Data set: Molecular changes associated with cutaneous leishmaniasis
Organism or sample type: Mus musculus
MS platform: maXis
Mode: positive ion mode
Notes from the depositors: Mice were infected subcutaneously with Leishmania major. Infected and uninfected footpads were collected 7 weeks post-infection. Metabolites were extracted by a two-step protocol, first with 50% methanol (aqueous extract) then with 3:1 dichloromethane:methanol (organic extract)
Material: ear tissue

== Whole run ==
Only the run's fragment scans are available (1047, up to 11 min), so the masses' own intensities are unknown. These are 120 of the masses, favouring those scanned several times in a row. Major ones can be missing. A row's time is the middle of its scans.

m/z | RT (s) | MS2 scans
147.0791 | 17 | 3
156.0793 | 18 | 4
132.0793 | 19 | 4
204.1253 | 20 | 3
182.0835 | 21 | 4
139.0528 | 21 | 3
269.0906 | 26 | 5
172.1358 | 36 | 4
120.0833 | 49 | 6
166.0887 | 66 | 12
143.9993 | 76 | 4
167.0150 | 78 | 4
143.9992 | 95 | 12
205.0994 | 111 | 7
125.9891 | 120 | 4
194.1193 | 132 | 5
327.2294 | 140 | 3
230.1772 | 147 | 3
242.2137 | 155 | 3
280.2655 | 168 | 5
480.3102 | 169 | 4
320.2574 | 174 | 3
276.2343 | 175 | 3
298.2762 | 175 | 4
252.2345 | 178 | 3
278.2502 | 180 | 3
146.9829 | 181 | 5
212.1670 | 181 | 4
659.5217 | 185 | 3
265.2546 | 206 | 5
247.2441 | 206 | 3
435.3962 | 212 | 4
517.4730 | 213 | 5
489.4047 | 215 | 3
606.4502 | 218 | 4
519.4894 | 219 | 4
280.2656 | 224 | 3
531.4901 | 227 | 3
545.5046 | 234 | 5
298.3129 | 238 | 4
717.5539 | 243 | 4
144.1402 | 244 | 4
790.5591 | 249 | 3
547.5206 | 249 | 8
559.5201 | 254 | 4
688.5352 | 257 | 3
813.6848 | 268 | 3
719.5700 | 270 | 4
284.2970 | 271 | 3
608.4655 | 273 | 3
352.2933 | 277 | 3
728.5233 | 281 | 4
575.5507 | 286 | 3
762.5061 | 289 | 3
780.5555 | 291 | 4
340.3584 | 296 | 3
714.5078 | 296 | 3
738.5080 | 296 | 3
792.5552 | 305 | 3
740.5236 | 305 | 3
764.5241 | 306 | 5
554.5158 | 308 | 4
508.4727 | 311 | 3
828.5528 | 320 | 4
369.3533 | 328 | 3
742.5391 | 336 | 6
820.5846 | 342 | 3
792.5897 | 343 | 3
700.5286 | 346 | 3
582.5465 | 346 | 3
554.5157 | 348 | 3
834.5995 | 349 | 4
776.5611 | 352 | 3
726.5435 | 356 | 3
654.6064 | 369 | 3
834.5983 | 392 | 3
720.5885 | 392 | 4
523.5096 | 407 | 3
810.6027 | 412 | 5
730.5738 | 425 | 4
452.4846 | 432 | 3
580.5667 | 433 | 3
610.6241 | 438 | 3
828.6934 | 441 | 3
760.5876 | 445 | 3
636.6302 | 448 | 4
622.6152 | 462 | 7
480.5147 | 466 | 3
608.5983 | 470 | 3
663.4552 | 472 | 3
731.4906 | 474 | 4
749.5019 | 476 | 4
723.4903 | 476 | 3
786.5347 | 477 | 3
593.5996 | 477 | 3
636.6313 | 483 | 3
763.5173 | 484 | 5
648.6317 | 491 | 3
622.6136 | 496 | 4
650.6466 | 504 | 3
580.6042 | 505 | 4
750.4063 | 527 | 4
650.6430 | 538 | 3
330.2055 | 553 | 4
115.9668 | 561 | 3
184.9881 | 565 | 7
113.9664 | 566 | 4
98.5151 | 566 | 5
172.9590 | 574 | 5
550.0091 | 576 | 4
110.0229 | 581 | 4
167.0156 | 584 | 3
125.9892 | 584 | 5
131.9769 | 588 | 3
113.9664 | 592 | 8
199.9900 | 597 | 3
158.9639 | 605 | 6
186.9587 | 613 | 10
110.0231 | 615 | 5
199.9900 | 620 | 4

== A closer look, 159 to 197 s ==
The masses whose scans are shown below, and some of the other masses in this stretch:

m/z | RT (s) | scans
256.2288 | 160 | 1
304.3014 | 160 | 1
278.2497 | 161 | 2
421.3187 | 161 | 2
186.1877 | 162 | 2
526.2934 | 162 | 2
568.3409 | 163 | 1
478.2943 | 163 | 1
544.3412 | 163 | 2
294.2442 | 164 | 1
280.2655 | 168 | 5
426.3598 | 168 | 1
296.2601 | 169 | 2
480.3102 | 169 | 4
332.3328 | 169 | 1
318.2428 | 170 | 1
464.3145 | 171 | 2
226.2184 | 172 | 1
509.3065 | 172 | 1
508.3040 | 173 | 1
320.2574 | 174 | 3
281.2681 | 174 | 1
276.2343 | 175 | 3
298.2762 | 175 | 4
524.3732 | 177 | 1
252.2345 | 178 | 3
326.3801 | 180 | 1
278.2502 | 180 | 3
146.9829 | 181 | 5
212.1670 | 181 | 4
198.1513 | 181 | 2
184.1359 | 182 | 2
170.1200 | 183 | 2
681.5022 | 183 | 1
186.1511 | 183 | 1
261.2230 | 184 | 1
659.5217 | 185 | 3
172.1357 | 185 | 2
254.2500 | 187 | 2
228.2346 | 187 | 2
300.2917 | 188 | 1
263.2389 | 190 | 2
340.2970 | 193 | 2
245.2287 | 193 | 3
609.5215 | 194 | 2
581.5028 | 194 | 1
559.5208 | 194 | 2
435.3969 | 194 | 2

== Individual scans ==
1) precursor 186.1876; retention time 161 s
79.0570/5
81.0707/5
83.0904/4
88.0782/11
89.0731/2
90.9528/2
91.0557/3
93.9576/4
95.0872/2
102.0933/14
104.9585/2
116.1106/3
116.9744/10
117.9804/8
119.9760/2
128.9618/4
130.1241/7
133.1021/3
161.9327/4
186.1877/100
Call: By mass alone: 130.1241 C7H16NO+.

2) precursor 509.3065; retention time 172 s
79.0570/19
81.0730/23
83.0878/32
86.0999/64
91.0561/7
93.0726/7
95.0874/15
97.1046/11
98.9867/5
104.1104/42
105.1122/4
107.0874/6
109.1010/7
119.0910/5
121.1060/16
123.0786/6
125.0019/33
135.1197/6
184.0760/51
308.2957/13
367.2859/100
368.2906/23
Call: The ion is C24H47NO8P+. The selected precursor is its M+1 isotope peak.

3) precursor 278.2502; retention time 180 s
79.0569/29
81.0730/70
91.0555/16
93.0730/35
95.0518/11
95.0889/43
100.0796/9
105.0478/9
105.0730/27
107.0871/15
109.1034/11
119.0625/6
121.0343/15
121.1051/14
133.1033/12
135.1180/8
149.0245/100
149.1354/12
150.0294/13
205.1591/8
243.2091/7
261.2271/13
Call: The ion is C18H32NO+. Much of the strong signal is not assigned to this ion.

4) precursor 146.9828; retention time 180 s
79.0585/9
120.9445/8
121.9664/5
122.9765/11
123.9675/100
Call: Reads as inorganic or metal-containing ion. This scan alone may not settle the call.

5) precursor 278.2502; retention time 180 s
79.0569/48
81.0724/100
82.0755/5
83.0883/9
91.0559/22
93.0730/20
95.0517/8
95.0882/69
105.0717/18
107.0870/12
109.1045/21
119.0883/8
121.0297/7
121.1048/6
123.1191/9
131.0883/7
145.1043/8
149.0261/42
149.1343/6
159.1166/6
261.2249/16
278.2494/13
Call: The ion is C18H32NO+. Much of the strong signal is not assigned to this ion.

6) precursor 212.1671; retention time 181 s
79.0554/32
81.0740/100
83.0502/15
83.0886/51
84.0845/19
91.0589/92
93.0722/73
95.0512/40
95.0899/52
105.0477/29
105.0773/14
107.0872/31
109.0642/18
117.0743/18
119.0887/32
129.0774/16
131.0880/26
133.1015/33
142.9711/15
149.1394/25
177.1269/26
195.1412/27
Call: Neutral losses: NH3 to 195.1412. By mass alone: 83.0502 C5H7O+, 79.0554 C6H7+.

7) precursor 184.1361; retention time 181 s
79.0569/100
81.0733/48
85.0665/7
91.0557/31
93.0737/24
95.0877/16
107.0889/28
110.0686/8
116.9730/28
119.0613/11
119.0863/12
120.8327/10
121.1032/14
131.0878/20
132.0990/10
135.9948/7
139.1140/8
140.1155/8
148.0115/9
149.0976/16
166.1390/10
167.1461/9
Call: Neutral losses: C3H9NO2 to 93.0737.

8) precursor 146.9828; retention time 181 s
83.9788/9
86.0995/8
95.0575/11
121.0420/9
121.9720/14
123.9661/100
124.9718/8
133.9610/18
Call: Reads as inorganic or metal-containing ion.

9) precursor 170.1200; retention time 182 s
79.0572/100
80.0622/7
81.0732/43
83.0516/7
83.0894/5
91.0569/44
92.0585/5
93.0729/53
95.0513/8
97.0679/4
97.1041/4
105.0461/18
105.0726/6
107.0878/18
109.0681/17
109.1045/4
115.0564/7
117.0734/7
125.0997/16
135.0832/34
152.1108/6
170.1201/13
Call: Neutral losses: H2O + NH3 to 135.0832, CH3NO to 125.0997, C3H9NO2 to 79.0572.

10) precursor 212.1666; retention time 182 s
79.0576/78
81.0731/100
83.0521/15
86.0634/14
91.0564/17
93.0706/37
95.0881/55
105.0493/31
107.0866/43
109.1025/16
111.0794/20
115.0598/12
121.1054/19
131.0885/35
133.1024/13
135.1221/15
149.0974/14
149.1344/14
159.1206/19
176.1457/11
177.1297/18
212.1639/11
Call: Neutral losses: H2O + NH3 to 177.1297, 2 H2O to 176.1457. By mass alone: 109.1025 C8H13+, 107.0866 C8H11+, 93.0706 C7H9+.

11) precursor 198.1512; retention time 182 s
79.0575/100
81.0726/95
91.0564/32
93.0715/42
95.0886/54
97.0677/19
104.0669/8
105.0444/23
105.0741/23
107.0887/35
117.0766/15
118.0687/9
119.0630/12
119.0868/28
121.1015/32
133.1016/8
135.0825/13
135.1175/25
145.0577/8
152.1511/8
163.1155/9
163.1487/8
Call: Neutral losses: C3H9NO2 to 107.0887. By mass alone: 135.1175 C10H15+.

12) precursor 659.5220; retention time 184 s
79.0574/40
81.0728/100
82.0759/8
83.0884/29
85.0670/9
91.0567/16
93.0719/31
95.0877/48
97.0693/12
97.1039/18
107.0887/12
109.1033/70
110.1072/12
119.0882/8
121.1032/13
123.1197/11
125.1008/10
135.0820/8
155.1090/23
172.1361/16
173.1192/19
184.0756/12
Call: By mass alone: 135.0820 C9H11O+.

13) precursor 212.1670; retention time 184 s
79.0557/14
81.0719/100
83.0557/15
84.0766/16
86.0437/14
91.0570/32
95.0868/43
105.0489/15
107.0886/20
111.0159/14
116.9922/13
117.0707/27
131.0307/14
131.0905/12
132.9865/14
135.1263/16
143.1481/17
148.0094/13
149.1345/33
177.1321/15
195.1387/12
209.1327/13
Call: By mass alone: 95.0868 C7H11+, 79.0557 C6H7+.

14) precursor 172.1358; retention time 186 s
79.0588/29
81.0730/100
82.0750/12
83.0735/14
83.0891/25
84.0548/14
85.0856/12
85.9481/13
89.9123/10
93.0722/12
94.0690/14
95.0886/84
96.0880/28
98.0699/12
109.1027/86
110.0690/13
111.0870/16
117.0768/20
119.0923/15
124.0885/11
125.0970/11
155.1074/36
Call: Neutral losses: C3H9NO2 to 81.0730. By mass alone: 109.1027 C8H13+.

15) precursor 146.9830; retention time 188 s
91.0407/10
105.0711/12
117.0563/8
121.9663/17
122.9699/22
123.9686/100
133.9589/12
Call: Reads as inorganic or metal-containing ion.

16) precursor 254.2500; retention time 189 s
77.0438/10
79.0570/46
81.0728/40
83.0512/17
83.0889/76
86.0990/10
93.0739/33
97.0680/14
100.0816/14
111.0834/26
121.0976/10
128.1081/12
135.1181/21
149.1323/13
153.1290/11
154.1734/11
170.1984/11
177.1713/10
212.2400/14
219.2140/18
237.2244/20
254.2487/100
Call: Ion C16H32NO+, likely [M+H]+ of C16H31NO; structure open. Much of the strong signal is not assigned to this ion.

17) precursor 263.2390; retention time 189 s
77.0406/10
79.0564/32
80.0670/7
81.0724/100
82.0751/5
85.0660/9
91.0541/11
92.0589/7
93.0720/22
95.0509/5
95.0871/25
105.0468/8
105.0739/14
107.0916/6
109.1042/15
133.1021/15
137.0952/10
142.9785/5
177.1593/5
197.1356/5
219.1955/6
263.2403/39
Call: The ion is C18H31O+. Much of the strong signal is not assigned to this ion.

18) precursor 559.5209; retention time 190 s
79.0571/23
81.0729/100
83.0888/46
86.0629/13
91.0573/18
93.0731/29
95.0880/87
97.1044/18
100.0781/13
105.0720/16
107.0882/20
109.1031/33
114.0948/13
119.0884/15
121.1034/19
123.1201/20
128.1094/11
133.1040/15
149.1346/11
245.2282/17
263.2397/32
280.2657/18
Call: Best ion formula, uncertain: C36H67N2O2+. Another ion of the same compound would help confirm this. Much of the strong signal is not assigned to this ion.

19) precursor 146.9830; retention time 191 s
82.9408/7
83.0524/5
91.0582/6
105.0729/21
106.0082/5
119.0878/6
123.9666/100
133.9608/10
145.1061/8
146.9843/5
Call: Reads as inorganic or metal-containing ion. This scan alone may not settle the call.

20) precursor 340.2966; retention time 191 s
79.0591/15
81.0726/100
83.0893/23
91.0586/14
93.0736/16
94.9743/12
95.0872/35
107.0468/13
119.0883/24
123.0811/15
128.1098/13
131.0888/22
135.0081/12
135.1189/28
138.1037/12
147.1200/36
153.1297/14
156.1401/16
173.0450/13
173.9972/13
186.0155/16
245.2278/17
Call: Not annotated.

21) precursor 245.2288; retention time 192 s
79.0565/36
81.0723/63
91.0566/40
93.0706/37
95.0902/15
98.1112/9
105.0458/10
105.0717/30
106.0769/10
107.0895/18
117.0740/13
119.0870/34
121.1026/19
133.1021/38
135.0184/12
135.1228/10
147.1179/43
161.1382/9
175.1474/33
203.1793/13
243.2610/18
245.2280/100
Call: By mass alone: 147.1179 C11H15+, 133.1021 C10H13+, 121.1026 C9H13+, 119.0870 C9H11+, 93.0706 C7H9+.

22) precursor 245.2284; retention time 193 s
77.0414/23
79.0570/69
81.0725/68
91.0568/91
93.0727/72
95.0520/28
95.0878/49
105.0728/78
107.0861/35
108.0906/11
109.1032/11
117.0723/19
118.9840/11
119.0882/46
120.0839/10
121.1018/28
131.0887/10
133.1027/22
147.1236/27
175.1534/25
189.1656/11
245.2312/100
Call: Neutral losses: C4H8 to 189.1656. By mass alone: 133.1027 C10H13+, 121.1018 C9H13+, 107.0861 C8H11+.

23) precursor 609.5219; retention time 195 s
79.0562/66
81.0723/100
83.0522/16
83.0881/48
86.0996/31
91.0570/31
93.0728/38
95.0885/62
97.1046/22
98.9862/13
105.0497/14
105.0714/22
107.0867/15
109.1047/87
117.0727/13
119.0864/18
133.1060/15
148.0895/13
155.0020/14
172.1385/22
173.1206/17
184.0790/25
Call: By mass alone: 119.0864 C9H11+, 107.0867 C8H11+.

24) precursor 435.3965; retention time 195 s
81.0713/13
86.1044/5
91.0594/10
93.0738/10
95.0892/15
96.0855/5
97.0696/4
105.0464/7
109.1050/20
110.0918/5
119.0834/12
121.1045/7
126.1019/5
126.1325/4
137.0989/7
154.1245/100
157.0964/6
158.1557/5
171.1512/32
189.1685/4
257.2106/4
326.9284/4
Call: Best ion formula, uncertain: C27H51N2O2+. This scan alone may not settle the call. Much of the strong signal is not assigned to this ion.

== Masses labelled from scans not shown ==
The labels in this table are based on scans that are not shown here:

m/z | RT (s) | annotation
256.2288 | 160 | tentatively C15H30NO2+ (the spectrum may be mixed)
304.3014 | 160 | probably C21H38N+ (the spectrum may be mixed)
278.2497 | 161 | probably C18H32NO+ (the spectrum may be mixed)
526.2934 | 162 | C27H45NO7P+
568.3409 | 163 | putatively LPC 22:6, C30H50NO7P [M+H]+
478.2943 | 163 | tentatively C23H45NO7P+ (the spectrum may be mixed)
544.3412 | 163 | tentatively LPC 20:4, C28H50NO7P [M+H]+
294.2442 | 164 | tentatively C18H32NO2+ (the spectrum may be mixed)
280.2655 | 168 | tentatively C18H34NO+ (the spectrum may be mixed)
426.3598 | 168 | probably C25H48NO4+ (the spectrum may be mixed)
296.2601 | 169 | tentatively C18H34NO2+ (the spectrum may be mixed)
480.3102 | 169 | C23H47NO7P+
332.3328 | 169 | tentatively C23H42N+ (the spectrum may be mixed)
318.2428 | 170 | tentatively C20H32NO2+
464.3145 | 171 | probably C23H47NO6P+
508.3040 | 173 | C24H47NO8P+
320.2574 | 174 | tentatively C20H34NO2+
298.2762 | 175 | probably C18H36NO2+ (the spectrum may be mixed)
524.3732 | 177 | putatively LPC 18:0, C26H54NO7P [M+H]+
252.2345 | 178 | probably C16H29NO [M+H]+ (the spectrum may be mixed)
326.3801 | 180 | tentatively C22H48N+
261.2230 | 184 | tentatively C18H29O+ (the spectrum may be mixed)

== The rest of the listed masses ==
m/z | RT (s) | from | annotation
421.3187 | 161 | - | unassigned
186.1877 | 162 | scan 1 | unassigned
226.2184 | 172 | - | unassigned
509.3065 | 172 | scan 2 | perhaps an isotope peak of C24H47NO8P+
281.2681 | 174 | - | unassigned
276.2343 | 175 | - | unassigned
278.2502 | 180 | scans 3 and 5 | probably C18H32NO+ (the spectrum may be mixed)
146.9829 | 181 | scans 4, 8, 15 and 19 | probably an inorganic or metal-containing ion
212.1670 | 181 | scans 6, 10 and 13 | unassigned
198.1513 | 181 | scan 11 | unassigned
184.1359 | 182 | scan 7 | unassigned
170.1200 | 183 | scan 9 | unassigned
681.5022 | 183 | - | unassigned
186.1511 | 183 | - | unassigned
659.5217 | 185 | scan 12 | unassigned
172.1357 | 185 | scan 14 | unassigned
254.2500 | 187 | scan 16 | probably C16H31NO [M+H]+ (the spectrum may be mixed)
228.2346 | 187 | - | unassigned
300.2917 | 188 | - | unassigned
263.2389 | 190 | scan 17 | probably C18H31O+ (the spectrum may be mixed)
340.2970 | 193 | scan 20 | unassigned
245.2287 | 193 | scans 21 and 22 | unassigned
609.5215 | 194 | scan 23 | unassigned
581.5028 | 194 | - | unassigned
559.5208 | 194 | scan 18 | tentatively C36H67N2O2+ (the spectrum may be mixed)
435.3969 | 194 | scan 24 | tentatively C27H51N2O2+ (the spectrum may be mixed)